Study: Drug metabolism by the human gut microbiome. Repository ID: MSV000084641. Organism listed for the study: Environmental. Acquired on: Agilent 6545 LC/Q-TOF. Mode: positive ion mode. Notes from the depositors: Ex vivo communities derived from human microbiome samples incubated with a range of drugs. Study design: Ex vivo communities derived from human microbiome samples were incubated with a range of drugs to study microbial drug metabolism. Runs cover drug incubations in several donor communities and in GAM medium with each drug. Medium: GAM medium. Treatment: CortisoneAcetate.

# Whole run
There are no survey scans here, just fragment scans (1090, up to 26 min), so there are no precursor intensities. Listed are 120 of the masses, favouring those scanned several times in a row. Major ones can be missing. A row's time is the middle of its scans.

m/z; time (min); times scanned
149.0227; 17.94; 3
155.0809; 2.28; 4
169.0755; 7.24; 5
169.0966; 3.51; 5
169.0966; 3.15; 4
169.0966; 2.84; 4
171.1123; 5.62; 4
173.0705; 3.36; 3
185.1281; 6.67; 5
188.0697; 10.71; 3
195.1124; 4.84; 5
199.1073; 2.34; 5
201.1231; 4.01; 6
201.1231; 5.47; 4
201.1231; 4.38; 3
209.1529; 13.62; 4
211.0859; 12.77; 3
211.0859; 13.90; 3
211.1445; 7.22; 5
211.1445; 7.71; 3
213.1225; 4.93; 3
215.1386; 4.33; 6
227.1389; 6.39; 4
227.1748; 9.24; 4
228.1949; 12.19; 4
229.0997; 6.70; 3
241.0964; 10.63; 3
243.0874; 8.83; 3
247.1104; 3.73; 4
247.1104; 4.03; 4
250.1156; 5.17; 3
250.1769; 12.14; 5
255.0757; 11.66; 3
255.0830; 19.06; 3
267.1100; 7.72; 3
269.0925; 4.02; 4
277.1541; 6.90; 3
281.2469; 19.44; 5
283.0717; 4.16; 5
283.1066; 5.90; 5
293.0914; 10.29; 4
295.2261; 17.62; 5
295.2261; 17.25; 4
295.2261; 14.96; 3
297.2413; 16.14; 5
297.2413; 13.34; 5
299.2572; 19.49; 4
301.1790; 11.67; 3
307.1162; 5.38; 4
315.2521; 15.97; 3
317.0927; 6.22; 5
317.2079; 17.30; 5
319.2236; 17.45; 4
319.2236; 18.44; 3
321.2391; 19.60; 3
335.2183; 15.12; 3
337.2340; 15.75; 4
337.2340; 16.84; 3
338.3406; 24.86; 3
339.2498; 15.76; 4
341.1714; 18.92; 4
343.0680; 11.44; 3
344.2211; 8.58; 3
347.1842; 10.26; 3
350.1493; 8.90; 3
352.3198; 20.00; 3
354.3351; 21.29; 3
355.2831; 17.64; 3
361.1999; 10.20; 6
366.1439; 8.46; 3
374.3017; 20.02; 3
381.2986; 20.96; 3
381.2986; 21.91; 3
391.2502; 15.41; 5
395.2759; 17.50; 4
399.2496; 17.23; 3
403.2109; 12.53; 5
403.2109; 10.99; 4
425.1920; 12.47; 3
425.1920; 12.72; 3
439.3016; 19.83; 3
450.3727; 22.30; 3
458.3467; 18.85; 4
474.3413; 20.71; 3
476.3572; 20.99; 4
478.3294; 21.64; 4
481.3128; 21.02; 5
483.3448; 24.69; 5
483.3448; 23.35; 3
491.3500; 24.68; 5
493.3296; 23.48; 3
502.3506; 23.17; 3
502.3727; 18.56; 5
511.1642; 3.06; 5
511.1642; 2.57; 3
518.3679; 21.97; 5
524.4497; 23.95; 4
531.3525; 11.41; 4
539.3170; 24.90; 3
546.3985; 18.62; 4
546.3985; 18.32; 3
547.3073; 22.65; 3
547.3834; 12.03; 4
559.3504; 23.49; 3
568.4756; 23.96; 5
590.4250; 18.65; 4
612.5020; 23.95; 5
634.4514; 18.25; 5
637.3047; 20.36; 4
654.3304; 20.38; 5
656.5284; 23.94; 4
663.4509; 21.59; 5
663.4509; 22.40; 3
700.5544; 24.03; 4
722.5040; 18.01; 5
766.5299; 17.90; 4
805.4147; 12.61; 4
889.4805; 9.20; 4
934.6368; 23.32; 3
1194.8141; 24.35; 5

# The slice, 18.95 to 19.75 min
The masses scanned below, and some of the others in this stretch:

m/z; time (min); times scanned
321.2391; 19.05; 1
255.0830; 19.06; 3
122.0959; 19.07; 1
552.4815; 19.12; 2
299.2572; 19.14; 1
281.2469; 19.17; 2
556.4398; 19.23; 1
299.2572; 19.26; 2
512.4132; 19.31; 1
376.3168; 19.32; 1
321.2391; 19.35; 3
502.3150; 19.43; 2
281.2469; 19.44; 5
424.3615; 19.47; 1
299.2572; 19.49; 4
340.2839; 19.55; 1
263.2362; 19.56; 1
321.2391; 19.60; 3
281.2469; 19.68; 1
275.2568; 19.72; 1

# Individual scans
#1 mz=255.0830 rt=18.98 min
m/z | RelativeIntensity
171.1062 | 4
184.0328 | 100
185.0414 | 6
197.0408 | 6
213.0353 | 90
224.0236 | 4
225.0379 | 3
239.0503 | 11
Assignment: C16H15OS+; most likely C16H14OS as [M+H]+. No structure assigned. Estimated probability 0.98. Likely class: Benzothiophenes.
Fragment ions: 184.0328 = C12H8S+•; 185.0414 = C12H9S+ (loss of C4H6O); 197.0408 = C13H9S+ (loss of C3H6O); 213.0353 = C13H9OS+ (loss of C3H6); 239.0503 = C15H11OS+ (loss of CH4)
Ranked candidates for C16H14OS [M+H]+: 2-Isopropylthioxanthone, CC(C)c1ccc2sc3ccccc3c(=O)c2c1 (0.39); none of these (0.61)

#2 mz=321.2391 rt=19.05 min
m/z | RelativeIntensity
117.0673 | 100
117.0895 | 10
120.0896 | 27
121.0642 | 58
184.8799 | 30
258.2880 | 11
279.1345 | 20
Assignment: Best ion formula, uncertain: C18H34NaO3+. Another ion of the same compound would help confirm this. Estimated probability 0.83.
Fragment ions: 117.0895 = C6H13O2+; 121.0642 = C8H9O+

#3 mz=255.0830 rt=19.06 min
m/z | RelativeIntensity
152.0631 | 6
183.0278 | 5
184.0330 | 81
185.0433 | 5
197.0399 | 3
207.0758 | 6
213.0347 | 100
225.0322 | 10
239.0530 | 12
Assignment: C16H15OS+; most likely C16H14OS as [M+H]+. No structure assigned. Estimated probability 0.97. Likely class: Benzothiophenes.
Fragment ions: 184.0330 = C12H8S+•; 213.0347 = C13H9OS+ (loss of C3H6); 239.0530 = C15H11OS+ (loss of CH4)
Ranked candidates for C16H14OS [M+H]+: 2-Isopropylthioxanthone, CC(C)c1ccc2sc3ccccc3c(=O)c2c1 (0.39); none of these (0.61)

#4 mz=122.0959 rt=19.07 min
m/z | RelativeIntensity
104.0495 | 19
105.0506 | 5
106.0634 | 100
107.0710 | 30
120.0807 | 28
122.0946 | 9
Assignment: Ion formula C8H12N+; adduct and structure open. Much of the strong signal is not assigned to this ion.

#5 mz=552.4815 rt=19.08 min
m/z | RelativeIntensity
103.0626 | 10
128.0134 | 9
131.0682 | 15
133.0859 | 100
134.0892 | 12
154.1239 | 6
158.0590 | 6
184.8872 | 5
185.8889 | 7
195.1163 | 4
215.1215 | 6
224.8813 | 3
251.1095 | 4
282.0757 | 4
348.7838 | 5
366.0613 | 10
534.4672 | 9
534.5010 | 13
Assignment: Best ion formula, uncertain: C30H66NO7+. Estimated probability 0.70.
Fragment ions: 534.4672 = C30H64NO6+ (loss of H2O)
Ranked candidates for C30H62O7 [M+NH4]+: CCCCCCCCCCCCCCCCCCOCCOCCOCCOCCOCCOCCO (0.38); CCCCCCCCCCOCCOCCOCCOCCOCCOCCOCCCCCCCC (0.03); none of these (0.59)

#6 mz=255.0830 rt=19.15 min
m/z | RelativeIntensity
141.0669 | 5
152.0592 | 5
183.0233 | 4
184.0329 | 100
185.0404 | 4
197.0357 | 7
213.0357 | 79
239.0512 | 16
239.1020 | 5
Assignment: C16H15OS+; most likely C16H14OS as [M+H]+. No structure assigned. Estimated probability 0.98. Likely class: Benzothiophenes.
Fragment ions: 184.0329 = C12H8S+•; 213.0357 = C13H9OS+ (loss of C3H6); 239.0512 = C15H11OS+ (loss of CH4)
Ranked candidates for C16H14OS [M+H]+: 2-Isopropylthioxanthone, CC(C)c1ccc2sc3ccccc3c(=O)c2c1 (0.39); none of these (0.61)

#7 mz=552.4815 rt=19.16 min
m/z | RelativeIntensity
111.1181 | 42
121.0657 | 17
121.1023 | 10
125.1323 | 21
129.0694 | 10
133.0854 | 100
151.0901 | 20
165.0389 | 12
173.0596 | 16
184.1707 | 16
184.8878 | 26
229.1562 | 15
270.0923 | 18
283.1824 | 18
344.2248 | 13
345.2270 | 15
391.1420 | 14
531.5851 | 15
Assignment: Best ion formula, uncertain: C30H66NO7+.

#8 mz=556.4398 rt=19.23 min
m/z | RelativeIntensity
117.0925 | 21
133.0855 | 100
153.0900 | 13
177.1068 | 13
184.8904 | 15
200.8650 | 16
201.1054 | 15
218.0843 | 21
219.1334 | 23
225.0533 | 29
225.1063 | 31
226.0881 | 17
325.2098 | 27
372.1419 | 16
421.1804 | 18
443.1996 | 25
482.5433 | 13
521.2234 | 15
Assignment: Best ion formula, uncertain: C28H62NO9+. Much of the strong signal is not assigned to this ion.

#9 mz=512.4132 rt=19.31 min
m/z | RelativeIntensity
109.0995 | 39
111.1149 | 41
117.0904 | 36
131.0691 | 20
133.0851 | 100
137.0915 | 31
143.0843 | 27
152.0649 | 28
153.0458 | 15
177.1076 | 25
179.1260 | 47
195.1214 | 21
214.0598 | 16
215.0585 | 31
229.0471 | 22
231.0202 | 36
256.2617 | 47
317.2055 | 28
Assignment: Best ion formula, uncertain: C26H58NO8+. Estimated probability 0.51.
Fragment ions: 109.0995 = C8H13+; 117.0904 = C6H13O2+; 131.0691 = C6H11O3+; 133.0851 = C6H13O3+; 143.0843 = C11H11+; 179.1260 = C8H19O4+; 195.1214 = C8H19O5+; 256.2617 = C16H34NO+

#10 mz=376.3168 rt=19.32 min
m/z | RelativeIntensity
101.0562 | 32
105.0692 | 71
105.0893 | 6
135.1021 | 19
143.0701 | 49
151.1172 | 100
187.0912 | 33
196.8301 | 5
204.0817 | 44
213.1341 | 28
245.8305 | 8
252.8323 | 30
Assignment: By mass alone: 143.0701 C7H11O3+, 105.0893 C5H13O2+, 105.0692 C8H9+. Formula: undetermined. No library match.

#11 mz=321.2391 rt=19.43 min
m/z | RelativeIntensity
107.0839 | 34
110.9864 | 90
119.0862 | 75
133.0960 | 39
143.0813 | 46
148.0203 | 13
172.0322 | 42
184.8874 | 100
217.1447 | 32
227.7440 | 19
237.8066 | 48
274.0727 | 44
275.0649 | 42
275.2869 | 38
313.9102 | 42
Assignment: Ion formula C18H34NaO3+; adduct and structure open. Another ion of the same compound would help confirm this. Much of the strong signal is not assigned to this ion.

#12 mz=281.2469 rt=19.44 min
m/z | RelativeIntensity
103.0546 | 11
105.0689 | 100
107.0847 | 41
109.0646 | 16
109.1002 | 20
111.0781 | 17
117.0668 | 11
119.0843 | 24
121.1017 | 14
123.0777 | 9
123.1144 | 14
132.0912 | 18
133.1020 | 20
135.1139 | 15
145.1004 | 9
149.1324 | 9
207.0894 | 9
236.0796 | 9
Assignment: C18H33O2+; most likely C18H32O2 as [M+H]+. No structure assigned. Estimated probability 0.71.
Fragment ions: 103.0546 = C8H7+; 105.0689 = C8H9+; 107.0847 = C8H11+; 109.0646 = C7H9O+; 109.1002 = C8H13+; 119.0843 = C9H11+; 121.1017 = C9H13+; 145.1004 = C11H13+; 149.1324 = C11H17+

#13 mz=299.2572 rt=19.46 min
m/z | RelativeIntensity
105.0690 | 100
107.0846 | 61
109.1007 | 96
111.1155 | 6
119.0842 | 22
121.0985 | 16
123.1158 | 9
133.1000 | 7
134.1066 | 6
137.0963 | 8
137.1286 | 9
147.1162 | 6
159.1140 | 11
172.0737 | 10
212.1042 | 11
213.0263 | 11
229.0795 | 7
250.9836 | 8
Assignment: C18H35O3+; most likely C18H34O3 as [M+H]+. No structure assigned. Estimated probability 0.71.
Fragment ions: 105.0690 = C8H9+; 107.0846 = C8H11+; 109.1007 = C8H13+; 111.1155 = C8H15+; 119.0842 = C9H11+; 123.1158 = C9H15+; 133.1000 = C10H13+; 137.0963 = C9H13O+; 147.1162 = C11H15+

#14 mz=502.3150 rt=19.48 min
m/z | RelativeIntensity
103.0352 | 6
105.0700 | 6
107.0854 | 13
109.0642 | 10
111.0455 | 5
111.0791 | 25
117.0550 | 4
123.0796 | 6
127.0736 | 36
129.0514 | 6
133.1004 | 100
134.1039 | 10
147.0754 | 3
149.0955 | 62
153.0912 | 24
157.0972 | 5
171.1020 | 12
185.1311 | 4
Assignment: C29H40O6, seen as [M+NH4]+; assigned to CCCc1ccc(C2OC(C(O)CO)C3OC(c4ccc(CCC)cc4)OC(CCC)C3O2)cc1. Estimated probability 0.91.
Fragment ions: 105.0700 = C8H9+; 107.0854 = C8H11+; 109.0642 = C7H9O+; 111.0791 = C7H11O+; 123.0796 = C8H11O+; 127.0736 = C7H11O2+; 133.1004 = C10H13+; 149.0955 = C10H13O+; 153.0912 = C9H13O2+; 185.1311 = C14H17+
Ranked candidates for C29H40O6 [M+NH4]+: CCCc1ccc(C2OC(C(O)CO)C3OC(c4ccc(CCC)cc4)OC(CCC)C3O2)cc1 (0.91); none of these (0.09)

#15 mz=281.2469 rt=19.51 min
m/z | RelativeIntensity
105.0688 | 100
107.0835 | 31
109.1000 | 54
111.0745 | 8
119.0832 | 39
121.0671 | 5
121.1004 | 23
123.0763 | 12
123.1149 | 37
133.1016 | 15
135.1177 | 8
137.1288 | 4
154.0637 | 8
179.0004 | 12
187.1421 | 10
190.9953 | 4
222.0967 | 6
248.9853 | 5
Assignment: Best ion formula, uncertain: C18H33O2+. This scan alone may not settle the call. Estimated probability 0.78.
Fragment ions: 105.0688 = C8H9+; 109.1000 = C8H13+; 121.1004 = C9H13+; 133.1016 = C10H13+

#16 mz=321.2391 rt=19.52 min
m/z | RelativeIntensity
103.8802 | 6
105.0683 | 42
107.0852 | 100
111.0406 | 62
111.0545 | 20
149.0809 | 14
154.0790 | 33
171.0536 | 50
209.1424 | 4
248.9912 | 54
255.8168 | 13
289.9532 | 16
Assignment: C18H34NaO3+; most likely C18H34O3 as [M+Na]+. No structure assigned. Another ion of the same compound would help confirm this. Estimated probability 0.74.
Fragment ions: 105.0683 = C8H9+; 107.0852 = C8H11+; 111.0406 = C4H8NaO2+

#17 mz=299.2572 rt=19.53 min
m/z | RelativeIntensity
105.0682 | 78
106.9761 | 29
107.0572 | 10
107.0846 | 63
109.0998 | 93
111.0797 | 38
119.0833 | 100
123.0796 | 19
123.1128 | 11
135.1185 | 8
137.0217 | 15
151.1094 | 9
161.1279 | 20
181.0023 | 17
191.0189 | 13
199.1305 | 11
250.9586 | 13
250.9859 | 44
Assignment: C18H35O3+; most likely C18H34O3 as [M+H]+. No structure assigned. Estimated probability 0.80.
Fragment ions: 105.0682 = C8H9+; 107.0846 = C8H11+; 109.0998 = C8H13+; 111.0797 = C7H11O+; 123.0796 = C8H11O+; 199.1305 = C11H19O3+

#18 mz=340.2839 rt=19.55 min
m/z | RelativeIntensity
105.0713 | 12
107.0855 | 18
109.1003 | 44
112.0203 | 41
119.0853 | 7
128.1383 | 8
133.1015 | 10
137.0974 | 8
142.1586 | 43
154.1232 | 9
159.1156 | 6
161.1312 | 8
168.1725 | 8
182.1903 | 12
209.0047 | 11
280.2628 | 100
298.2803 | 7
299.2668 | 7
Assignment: C20H38NO3+; most likely C20H37NO3 as [M+H]+. No structure assigned. Estimated probability 0.75.
Fragment ions: 107.0855 = C8H11+; 109.1003 = C8H13+; 119.0853 = C9H11+; 133.1015 = C10H13+; 142.1586 = C9H20N+; 159.1156 = C12H15+; 161.1312 = C12H17+; 168.1725 = C11H22N+; 182.1903 = C12H24N+; 280.2628 = C18H34NO+ (loss of C2H4O2)

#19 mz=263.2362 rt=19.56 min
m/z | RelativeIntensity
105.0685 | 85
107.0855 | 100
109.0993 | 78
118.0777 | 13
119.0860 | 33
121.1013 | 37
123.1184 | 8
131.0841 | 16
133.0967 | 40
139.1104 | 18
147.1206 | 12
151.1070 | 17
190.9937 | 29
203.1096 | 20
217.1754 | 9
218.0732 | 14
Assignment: C18H31O+; most likely C18H30O as [M+H]+. No structure assigned. Estimated probability 0.72.
Fragment ions: 105.0685 = C8H9+; 107.0855 = C8H11+; 118.0777 = C9H10+•; 119.0860 = C9H11+; 121.1013 = C9H13+; 131.0841 = C10H11+; 139.1104 = C9H15O+

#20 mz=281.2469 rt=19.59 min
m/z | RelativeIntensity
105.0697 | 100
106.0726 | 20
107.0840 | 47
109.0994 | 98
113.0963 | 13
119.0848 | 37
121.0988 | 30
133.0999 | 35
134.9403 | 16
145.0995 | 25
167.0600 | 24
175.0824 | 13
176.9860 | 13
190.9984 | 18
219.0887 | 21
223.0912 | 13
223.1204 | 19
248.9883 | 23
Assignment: Ion formula C18H33O2+; adduct and structure open. Much of the strong signal is not assigned to this ion.

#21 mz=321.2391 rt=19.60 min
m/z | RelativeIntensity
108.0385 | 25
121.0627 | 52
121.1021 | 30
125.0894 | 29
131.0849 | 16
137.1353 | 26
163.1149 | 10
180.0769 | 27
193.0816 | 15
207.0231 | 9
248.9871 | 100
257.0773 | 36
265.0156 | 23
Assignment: Ion formula C18H34NaO3+; adduct and structure open. Another ion of the same compound would help confirm this. Much of the strong signal is not assigned to this ion.

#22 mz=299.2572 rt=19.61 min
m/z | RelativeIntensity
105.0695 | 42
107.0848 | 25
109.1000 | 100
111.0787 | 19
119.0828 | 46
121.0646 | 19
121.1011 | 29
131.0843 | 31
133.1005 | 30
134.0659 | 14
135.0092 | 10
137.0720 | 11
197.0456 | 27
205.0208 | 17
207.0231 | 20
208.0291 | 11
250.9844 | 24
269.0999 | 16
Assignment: C18H35O3+; most likely C18H34O3 as [M+H]+. No structure assigned. Estimated probability 0.83.
Fragment ions: 105.0695 = C8H9+; 107.0848 = C8H11+; 109.1000 = C8H13+; 111.0787 = C7H11O+; 121.0646 = C8H9O+; 121.1011 = C9H13+; 131.0843 = C10H11+; 133.1005 = C10H13+

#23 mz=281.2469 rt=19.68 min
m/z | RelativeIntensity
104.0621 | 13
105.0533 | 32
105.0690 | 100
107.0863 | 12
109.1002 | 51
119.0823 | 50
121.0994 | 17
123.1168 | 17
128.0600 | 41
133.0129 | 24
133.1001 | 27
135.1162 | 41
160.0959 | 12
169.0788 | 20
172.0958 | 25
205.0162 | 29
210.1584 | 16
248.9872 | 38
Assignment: C18H33O2+; most likely C18H32O2 as [M+H]+. No structure assigned. Much of the strong signal is not assigned to this ion.

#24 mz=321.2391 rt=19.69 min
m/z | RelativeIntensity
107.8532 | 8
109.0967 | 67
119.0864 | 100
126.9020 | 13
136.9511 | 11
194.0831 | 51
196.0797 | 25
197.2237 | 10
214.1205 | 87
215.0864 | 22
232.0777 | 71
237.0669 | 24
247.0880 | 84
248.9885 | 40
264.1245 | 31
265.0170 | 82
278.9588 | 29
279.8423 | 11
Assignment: Best ion formula, uncertain: C18H34NaO3+. Another ion of the same compound would help confirm this. Much of the strong signal is not assigned to this ion.

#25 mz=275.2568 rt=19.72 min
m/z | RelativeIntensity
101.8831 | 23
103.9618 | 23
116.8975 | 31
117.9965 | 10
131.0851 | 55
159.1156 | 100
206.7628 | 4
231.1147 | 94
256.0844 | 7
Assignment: Formula: undetermined. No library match.

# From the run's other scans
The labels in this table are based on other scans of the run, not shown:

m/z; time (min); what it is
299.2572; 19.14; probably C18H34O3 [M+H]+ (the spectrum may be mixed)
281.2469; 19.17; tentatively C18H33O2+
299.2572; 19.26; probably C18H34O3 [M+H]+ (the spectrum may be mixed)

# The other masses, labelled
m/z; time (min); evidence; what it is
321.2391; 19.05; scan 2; tentatively C18H34NaO3+
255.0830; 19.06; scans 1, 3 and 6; probably C16H14OS [M+H]+
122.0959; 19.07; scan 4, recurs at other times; probably C8H12N+ (the spectrum may be mixed) (perhaps background, or a peak's tail)
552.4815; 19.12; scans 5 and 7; tentatively C30H66NO7+
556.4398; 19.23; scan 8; tentatively C28H62NO9+ (the spectrum may be mixed)
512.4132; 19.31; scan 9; tentatively C26H58NO8+
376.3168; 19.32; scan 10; not assigned
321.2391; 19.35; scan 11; probably C18H34NaO3+ (the spectrum may be mixed)
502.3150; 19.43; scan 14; CCCc1ccc(C2OC(C(O)CO)C3OC(c4ccc(CCC)cc4)OC(CCC)C3O2)cc1, C29H40O6 [M+NH4]+
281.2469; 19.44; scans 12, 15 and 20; probably C18H32O2 [M+H]+
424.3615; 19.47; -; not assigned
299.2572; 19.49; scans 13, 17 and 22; probably C18H34O3 [M+H]+
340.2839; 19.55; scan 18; probably C20H37NO3 [M+H]+
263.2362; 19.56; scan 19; probably C18H30O [M+H]+
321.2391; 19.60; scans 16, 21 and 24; probably C18H34O3 [M+Na]+
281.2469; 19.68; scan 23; probably C18H32O2 [M+H]+ (the spectrum may be mixed)
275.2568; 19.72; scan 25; not assigned